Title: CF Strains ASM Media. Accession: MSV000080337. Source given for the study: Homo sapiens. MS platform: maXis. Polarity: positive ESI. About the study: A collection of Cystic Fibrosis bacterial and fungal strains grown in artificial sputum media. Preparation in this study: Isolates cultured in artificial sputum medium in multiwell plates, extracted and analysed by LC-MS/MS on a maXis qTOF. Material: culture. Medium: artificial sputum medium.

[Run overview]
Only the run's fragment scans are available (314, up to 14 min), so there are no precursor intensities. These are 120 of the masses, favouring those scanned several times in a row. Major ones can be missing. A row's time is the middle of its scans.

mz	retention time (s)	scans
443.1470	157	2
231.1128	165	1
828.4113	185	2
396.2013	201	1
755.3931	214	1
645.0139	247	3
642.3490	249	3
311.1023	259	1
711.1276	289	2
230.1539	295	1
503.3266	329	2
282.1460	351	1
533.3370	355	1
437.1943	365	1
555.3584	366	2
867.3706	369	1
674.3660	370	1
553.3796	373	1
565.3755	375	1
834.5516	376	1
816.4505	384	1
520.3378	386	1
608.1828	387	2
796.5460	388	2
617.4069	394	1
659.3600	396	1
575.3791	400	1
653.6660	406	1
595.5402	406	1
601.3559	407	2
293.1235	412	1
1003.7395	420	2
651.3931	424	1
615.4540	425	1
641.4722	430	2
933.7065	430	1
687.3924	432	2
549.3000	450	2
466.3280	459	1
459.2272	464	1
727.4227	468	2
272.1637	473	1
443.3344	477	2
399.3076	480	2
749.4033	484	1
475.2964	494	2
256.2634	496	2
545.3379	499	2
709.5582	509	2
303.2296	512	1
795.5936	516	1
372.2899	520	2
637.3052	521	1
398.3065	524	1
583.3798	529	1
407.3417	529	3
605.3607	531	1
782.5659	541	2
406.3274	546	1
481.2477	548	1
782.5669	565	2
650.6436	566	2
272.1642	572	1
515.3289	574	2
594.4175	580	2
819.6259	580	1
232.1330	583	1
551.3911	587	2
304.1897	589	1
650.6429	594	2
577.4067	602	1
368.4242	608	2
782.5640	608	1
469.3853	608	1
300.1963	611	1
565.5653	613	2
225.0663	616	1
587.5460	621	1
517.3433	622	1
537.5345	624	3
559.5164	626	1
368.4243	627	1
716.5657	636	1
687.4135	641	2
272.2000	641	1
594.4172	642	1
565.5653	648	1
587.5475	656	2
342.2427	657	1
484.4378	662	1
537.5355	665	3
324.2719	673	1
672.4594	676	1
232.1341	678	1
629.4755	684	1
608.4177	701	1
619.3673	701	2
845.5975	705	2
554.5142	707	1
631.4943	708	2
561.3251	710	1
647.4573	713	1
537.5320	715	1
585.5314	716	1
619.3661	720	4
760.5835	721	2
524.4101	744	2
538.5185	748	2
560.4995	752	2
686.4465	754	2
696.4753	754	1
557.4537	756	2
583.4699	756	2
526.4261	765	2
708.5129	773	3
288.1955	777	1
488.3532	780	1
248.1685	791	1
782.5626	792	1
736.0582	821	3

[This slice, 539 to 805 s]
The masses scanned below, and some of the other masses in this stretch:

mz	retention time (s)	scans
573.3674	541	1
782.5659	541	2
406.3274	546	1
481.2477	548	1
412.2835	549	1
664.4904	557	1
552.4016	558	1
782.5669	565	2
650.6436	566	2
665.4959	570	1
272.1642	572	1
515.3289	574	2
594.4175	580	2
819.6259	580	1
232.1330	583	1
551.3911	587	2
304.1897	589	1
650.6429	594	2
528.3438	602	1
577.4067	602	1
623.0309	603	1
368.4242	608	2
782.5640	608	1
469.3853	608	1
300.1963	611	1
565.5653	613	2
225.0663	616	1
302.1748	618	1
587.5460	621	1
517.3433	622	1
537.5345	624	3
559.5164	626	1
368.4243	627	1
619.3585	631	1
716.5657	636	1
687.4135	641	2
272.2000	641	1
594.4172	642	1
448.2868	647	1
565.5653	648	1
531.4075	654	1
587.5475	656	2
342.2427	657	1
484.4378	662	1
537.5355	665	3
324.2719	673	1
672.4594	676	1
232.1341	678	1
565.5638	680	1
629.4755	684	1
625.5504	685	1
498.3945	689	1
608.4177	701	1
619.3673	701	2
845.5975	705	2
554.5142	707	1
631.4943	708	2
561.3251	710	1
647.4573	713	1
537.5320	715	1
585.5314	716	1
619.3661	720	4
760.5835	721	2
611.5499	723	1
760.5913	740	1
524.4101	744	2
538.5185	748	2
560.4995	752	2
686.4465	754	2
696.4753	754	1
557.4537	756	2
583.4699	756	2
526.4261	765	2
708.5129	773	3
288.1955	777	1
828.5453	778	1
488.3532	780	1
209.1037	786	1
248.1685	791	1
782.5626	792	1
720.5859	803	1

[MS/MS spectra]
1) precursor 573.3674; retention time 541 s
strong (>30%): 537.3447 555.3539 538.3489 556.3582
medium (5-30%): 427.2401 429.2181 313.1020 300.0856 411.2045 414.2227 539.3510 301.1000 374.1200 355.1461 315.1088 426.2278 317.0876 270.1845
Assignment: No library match. Formula: undetermined. Precursor loses H2O to 555.3539, 2 H2O to 537.3447.

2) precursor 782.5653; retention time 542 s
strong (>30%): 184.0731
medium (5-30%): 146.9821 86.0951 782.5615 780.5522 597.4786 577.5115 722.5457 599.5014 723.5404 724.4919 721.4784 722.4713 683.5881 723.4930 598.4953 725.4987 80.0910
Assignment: Tentatively the lipid PC 36:4 (C44H80NO8P, [M+H]+). (p = 0.52).
Peak assignments:
782.5615 C44H81NO8P+ precursor
724.4919 C40H71NO8P+
723.4930 C41H72O8P+
722.5457 C42H77NO6P+
599.5014 C39H67O4+
184.0731 C5H15NO4P+

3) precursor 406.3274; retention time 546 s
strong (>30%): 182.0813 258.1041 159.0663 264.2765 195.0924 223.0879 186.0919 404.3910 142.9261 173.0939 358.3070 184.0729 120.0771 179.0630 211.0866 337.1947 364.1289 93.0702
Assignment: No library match. Formula: undetermined. Small ions: 93.0702 C7H9+.

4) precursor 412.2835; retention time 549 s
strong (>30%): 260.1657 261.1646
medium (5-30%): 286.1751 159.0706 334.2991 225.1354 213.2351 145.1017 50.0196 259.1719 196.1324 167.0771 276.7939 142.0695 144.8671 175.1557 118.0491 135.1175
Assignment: Tentative composition C26H38NO3+. This scan alone may not settle the call. Some main peaks are unassigned, so the spectrum may be mixed.

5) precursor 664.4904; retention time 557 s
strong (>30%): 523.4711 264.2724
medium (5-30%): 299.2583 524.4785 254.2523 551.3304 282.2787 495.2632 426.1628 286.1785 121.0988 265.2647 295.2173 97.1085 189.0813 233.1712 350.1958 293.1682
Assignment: Tentative composition C35H71NO8P+.

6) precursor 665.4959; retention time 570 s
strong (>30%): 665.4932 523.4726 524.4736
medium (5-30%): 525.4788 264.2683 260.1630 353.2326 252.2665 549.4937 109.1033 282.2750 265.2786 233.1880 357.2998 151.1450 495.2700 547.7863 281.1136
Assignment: Tentative composition C37H70NaO8+. This spectrum alone may not be enough to confirm it.

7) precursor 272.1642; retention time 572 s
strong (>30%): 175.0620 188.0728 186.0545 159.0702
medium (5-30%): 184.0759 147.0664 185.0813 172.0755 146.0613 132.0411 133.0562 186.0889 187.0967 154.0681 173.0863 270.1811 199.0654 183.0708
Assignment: C17H22NO2+; most likely C17H21NO2 as [M+H]+. No structure assigned.

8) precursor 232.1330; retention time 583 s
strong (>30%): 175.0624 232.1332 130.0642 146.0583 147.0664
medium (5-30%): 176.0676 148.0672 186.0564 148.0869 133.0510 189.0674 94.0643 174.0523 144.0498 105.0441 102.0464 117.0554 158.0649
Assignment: C14H18NO2+; most likely C14H17NO2 as [M+H]+. No structure assigned.

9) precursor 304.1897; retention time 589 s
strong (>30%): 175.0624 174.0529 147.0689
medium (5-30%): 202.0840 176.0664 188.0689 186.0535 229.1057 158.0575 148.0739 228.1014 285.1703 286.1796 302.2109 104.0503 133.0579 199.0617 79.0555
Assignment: Tentative composition C18H26NO3+. Some main peaks are unassigned, so the spectrum may be mixed.

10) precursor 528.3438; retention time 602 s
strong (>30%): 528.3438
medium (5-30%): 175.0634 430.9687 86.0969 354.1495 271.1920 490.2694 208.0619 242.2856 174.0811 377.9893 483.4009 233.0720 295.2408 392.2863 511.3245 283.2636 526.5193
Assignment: Tentative composition C26H52NNaO6P+. Another ion of the same compound would help confirm this.

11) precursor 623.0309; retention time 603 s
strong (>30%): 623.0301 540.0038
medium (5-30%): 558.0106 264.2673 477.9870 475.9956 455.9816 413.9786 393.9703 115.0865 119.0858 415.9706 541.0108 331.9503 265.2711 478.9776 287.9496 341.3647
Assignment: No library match. Formula: undetermined. Small ions: 119.0858 C9H11+, 115.0865 C5H11N2O+.

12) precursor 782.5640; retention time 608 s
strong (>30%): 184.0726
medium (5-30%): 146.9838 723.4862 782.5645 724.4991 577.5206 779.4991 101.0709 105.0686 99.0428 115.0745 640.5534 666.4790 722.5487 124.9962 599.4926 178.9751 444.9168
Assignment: Tentative composition C42H82NNaO8P+. (p = 0.66). Likely class: Glycerophospholipids.
Peak assignments:
782.5645 C42H82NNaO8P+ precursor
666.4790 C36H70NNaO6P+
178.9751 C4H4O6P+
146.9838 C4H4O4P+
115.0745 C6H11O2+

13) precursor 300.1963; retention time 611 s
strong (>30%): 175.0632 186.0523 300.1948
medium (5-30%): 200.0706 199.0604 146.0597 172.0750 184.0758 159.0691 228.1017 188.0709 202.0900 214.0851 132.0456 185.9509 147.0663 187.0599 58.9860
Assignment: C19H26NO2+; most likely C19H25NO2 as [M+H]+. No structure assigned. (p = 0.74).
Peak assignments:
300.1948 C19H26NO2+ precursor
228.1017 C14H14NO2+
214.0851 C13H12NO2+
200.0706 C12H10NO2+
188.0709 C11H10NO2+
184.0758 C12H10NO+
172.0750 C11H10NO+
146.0597 C9H8NO+
132.0456 C8H6NO+
Ranked candidates for C19H25NO2 [M+H]+:
1-hydroxy-3-methyl-2-[(E)-non-2-enyl]quinolin-4-one, CCCCCCC=CCc1c(C)c(=O)c2ccccc2n1O, p=38%
other, p=62%

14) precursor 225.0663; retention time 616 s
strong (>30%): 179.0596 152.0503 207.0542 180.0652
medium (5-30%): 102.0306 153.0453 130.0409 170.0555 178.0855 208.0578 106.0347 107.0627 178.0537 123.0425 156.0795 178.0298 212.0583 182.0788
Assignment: [M+H]+ of C13H8N2O2; a weak lead is phenazine-1-carboxylic acid, O=C(O)c1cccc2nc3ccccc3nc12 or something close to it. (p = 0.61).
Peak assignments:
207.0542 C13H7N2O+
179.0596 C12H7N2+
152.0503 C11H6N+
Ranked candidates for C13H8N2O2 [M+H]+:
phenazine-1-carboxylic acid, O=C(O)c1cccc2nc3ccccc3nc12, p=44%
other, p=56%

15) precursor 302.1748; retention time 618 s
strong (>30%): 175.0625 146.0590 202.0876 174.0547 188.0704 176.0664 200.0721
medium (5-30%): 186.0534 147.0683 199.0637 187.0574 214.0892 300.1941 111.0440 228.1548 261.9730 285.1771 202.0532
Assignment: C18H24NO3+; most likely C18H23NO3 as [M+H]+. No structure assigned. (p = 0.77).
Peak assignments:
202.0876 C12H12NO2+
200.0721 C12H10NO2+
188.0704 C11H10NO2+
186.0534 C11H8NO2+
174.0547 C10H8NO2+
146.0590 C9H8NO+
111.0440 C6H7O2+

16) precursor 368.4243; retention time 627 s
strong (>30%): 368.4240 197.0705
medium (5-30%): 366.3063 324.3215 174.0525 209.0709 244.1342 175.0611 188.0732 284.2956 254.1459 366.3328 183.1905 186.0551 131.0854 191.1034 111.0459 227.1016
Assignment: Tentative composition C25H54N+. This scan alone may not settle the call. Some main peaks are unassigned, so the spectrum may be mixed.

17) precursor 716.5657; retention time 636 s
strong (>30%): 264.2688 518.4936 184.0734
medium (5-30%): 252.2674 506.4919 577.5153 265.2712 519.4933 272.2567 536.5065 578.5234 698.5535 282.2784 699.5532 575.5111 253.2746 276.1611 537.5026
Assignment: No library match. Ranked ion formulas (unconfirmed): C47H74NO4+ 0.12. Precursor loses H2O to 698.5535.

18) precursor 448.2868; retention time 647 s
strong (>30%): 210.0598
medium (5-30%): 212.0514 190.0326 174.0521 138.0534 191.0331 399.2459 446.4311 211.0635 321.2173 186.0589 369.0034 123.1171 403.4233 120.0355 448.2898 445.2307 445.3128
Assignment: Tentative composition C26H42NO3S+. This scan alone may not settle the call.

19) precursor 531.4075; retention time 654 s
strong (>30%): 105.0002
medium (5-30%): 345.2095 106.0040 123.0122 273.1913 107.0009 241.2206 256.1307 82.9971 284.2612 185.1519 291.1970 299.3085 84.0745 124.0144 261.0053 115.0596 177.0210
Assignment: C30H59O5S+; most likely C30H58O5S as [M+H]+. No structure assigned. (p = 0.85). Likely class: Carboxylic acids and derivatives.
Peak assignments:
345.2095 C18H33O4S+
177.0210 C6H9O4S+
123.0122 C3H7O3S+
105.0002 C3H5O2S+
Ranked candidates for C30H58O5S [M+H]+:
Didodecyl 3,3'-sulphinylbispropionate, CCCCCCCCCCCCOC(=O)CC[S+]([O-])CCC(=O)OCCCCCCCCCCCC, p=29%
CCCCCCCCCCCCOC(=O)CCSCCC(=O)OCCCCCCC(O)CCCCC, p=7%
other, p=64%

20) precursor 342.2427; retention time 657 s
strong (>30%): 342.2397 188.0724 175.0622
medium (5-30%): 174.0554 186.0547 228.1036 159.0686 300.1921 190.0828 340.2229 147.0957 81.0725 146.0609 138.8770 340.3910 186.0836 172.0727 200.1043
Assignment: Tentative composition C22H32NO2+.

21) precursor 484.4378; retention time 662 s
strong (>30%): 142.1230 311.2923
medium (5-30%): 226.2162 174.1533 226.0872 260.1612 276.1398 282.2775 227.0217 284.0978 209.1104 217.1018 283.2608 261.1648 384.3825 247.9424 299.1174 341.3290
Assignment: Tentative composition C29H58NO4+. This scan alone may not settle the call.

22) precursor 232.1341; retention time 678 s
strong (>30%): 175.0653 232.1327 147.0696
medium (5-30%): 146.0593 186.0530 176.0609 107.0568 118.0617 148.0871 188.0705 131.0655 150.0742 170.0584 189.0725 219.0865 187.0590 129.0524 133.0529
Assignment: C14H18NO2+; most likely C14H17NO2 as [M+H]+. No structure assigned. Some main peaks are unassigned, so the spectrum may be mixed.

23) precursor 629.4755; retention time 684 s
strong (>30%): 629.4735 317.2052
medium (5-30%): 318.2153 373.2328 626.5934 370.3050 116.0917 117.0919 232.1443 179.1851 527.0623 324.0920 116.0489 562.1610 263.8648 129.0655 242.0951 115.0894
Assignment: Tentative composition C37H66NaO6+. This scan alone may not settle the call. Some main peaks are unassigned, so the spectrum may be mixed.

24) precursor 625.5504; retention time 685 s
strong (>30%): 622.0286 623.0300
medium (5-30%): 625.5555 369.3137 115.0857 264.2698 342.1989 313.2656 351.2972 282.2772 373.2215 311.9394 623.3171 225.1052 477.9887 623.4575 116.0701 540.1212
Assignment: Tentative composition C37H73N2O5+. This spectrum alone may not be enough to confirm it. Some main peaks are unassigned, so the spectrum may be mixed.

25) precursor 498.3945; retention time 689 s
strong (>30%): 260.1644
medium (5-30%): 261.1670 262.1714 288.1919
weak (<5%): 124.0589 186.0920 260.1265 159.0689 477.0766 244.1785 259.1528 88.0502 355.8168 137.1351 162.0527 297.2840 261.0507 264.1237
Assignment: Tentative composition C32H52NO3+. (p = 0.80).
Peak assignments:
260.1644 C16H22NO2+
260.1265 C15H18NO3+
186.0920 C12H12NO+

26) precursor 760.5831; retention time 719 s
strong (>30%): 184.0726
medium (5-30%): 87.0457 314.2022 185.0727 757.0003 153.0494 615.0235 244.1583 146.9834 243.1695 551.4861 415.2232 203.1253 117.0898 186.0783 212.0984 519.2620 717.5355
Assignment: Likely the lipid PC 34:1 (C42H82NO8P, [M+H]+). (p = 0.74).
Peak assignments:
415.2232 C21H36O6P+
184.0726 C5H15NO4P+
146.9834 C4H4O4P+
117.0898 C6H13O2+

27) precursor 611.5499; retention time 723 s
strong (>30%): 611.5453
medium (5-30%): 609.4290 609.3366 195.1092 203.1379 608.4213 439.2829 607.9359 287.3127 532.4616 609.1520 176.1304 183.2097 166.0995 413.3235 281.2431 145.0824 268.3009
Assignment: Tentative composition C38H72N2NaO2+. Another ion of the same compound would help confirm this.

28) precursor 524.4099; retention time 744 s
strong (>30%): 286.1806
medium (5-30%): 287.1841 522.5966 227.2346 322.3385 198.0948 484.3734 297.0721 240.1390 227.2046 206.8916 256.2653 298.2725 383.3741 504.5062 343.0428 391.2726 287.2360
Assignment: Tentative composition C34H54NO3+. (p = 0.85).
Peak assignments:
298.2725 C18H36NO2+
287.2360 C20H31O+
286.1806 C18H24NO2+
256.2653 C16H34NO+
240.1390 C16H18NO+

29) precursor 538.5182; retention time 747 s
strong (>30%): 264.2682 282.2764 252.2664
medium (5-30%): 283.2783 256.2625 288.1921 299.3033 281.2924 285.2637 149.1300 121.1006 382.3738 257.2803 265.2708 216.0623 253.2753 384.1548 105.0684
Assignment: Lipid: Cer 18:1;O2/16:0 (C34H67NO3, [M+H]+). Double-bond positions are not determined.
Peak assignments:
264.2682 C18H34N+
256.2625 C16H34NO+
121.1006 C9H13+

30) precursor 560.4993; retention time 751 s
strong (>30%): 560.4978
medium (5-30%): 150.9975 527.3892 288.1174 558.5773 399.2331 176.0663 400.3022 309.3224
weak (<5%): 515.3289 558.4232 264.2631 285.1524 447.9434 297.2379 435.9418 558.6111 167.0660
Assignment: Comes out with scan 29, and the two masses fit one molecule, C34H67NO3, as [M+H]+ there and [M+Na]+ here. The ion is then C34H67NNaO3+.

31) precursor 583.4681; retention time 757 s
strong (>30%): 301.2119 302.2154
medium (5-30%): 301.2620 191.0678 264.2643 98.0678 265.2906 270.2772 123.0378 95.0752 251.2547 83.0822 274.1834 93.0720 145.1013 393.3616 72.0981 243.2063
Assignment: Tentative composition C38H63O4+. This scan alone may not settle the call. Some main peaks are unassigned, so the spectrum may be mixed.

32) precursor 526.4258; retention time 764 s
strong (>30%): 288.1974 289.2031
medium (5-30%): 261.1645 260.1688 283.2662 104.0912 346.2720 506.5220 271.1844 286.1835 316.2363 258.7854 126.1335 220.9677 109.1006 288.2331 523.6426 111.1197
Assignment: Tentative composition C34H56NO3+. (p = 0.82).
Peak assignments:
346.2720 C22H36NO2+
288.2331 C19H30NO+
288.1974 C18H26NO2+
261.1645 C20H21+
109.1006 C8H13+

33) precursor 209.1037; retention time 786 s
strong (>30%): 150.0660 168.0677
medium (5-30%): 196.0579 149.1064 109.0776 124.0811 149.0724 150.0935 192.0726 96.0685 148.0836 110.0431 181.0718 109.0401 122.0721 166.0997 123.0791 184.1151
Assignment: Tentative composition C9H13N4O2+.

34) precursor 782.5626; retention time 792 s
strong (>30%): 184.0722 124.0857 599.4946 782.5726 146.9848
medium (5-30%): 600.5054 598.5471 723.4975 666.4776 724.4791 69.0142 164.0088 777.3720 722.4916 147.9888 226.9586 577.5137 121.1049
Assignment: Tentative composition C42H82NNaO8P+. This scan alone may not settle the call. (p = 0.71).
Peak assignments:
782.5726 C42H82NNaO8P+ precursor
723.4975 C39H73NaO8P+
600.5054 C33H72NNaO4P+
164.0088 C2H8NNaO4P+
146.9848 C4H4O4P+

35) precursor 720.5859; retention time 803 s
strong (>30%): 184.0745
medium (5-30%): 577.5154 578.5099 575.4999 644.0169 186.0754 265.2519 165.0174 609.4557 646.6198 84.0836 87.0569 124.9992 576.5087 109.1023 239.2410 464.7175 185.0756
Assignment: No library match. Formula: undetermined. Small ions: 109.1023 C8H13+.

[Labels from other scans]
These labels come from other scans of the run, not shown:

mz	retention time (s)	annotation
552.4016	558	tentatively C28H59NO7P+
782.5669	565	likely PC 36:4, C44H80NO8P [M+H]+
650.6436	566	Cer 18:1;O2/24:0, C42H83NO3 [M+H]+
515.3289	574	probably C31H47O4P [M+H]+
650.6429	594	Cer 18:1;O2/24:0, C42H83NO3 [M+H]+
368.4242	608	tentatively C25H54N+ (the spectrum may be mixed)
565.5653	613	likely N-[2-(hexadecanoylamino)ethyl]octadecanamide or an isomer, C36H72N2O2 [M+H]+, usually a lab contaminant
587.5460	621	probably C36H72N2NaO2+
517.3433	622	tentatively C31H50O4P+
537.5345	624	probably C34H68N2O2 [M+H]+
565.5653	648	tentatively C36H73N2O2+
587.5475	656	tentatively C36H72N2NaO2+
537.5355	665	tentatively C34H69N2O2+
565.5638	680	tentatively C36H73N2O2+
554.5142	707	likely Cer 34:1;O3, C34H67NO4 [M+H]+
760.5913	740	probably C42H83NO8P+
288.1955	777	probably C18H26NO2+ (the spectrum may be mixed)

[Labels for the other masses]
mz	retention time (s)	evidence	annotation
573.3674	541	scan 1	unknown
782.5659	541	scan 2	tentatively PC 36:4, C44H80NO8P [M+H]+
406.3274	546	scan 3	unknown
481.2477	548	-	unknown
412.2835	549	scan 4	tentatively C26H38NO3+ (the spectrum may be mixed)
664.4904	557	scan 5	tentatively C35H71NO8P+
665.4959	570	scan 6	tentatively C37H70NaO8+
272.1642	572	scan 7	probably C17H21NO2 [M+H]+
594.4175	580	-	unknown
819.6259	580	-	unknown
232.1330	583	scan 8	probably C14H17NO2 [M+H]+
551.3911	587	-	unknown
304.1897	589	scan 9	tentatively C18H26NO3+ (the spectrum may be mixed)
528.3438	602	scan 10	tentatively C26H52NNaO6P+
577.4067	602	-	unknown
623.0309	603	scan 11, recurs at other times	unknown (perhaps background, or a peak's tail)
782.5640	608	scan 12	tentatively C42H82NNaO8P+
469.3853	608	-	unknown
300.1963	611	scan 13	probably C19H25NO2 [M+H]+
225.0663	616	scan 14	tentatively phenazine-1-carboxylic acid or an isomer, C13H8N2O2 [M+H]+
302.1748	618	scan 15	probably C18H23NO3 [M+H]+
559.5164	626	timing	probably [M+Na]+ of the molecule that gives 537.5345 (C34H68N2O2)
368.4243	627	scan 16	tentatively C25H54N+ (the spectrum may be mixed)
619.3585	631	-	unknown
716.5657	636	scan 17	unknown
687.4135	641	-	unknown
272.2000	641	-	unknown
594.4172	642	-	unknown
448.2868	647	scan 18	tentatively C26H42NO3S+
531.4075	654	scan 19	probably C30H58O5S [M+H]+
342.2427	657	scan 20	tentatively C22H32NO2+
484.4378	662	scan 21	tentatively C29H58NO4+
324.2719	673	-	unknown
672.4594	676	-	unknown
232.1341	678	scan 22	probably C14H17NO2 [M+H]+ (the spectrum may be mixed)
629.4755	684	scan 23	tentatively C37H66NaO6+ (the spectrum may be mixed)
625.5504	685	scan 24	tentatively C37H73N2O5+ (the spectrum may be mixed)
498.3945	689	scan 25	tentatively C32H52NO3+
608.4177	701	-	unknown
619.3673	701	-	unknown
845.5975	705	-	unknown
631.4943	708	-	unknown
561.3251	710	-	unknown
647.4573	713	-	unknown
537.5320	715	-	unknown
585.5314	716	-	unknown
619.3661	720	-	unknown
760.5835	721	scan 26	likely PC 34:1, C42H82NO8P [M+H]+
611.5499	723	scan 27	tentatively C38H72N2NaO2+
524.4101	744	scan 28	tentatively C34H54NO3+
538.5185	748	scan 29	Cer 18:1;O2/16:0, C34H67NO3 [M+H]+
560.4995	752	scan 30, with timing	probably [M+Na]+ of the molecule that gives 538.5185 (Cer 18:1;O2/16:0)
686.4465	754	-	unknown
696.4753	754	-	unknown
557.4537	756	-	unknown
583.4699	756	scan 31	tentatively C38H63O4+ (the spectrum may be mixed)
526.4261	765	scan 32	tentatively C34H56NO3+
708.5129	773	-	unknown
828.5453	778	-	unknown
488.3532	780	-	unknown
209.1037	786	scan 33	tentatively C9H13N4O2+
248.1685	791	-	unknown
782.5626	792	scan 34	tentatively C42H82NNaO8P+
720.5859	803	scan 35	unknown

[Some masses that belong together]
- At 624 s, 2 masses probably come from one molecule, C34H68N2O2: 537.5345 [M+H]+ and 559.5164 [M+Na]+.
- At 748 s, 2 masses probably come from one molecule, Cer 18:1;O2/16:0 (C34H67NO3): 538.5185 [M+H]+ and 560.4995 [M+Na]+.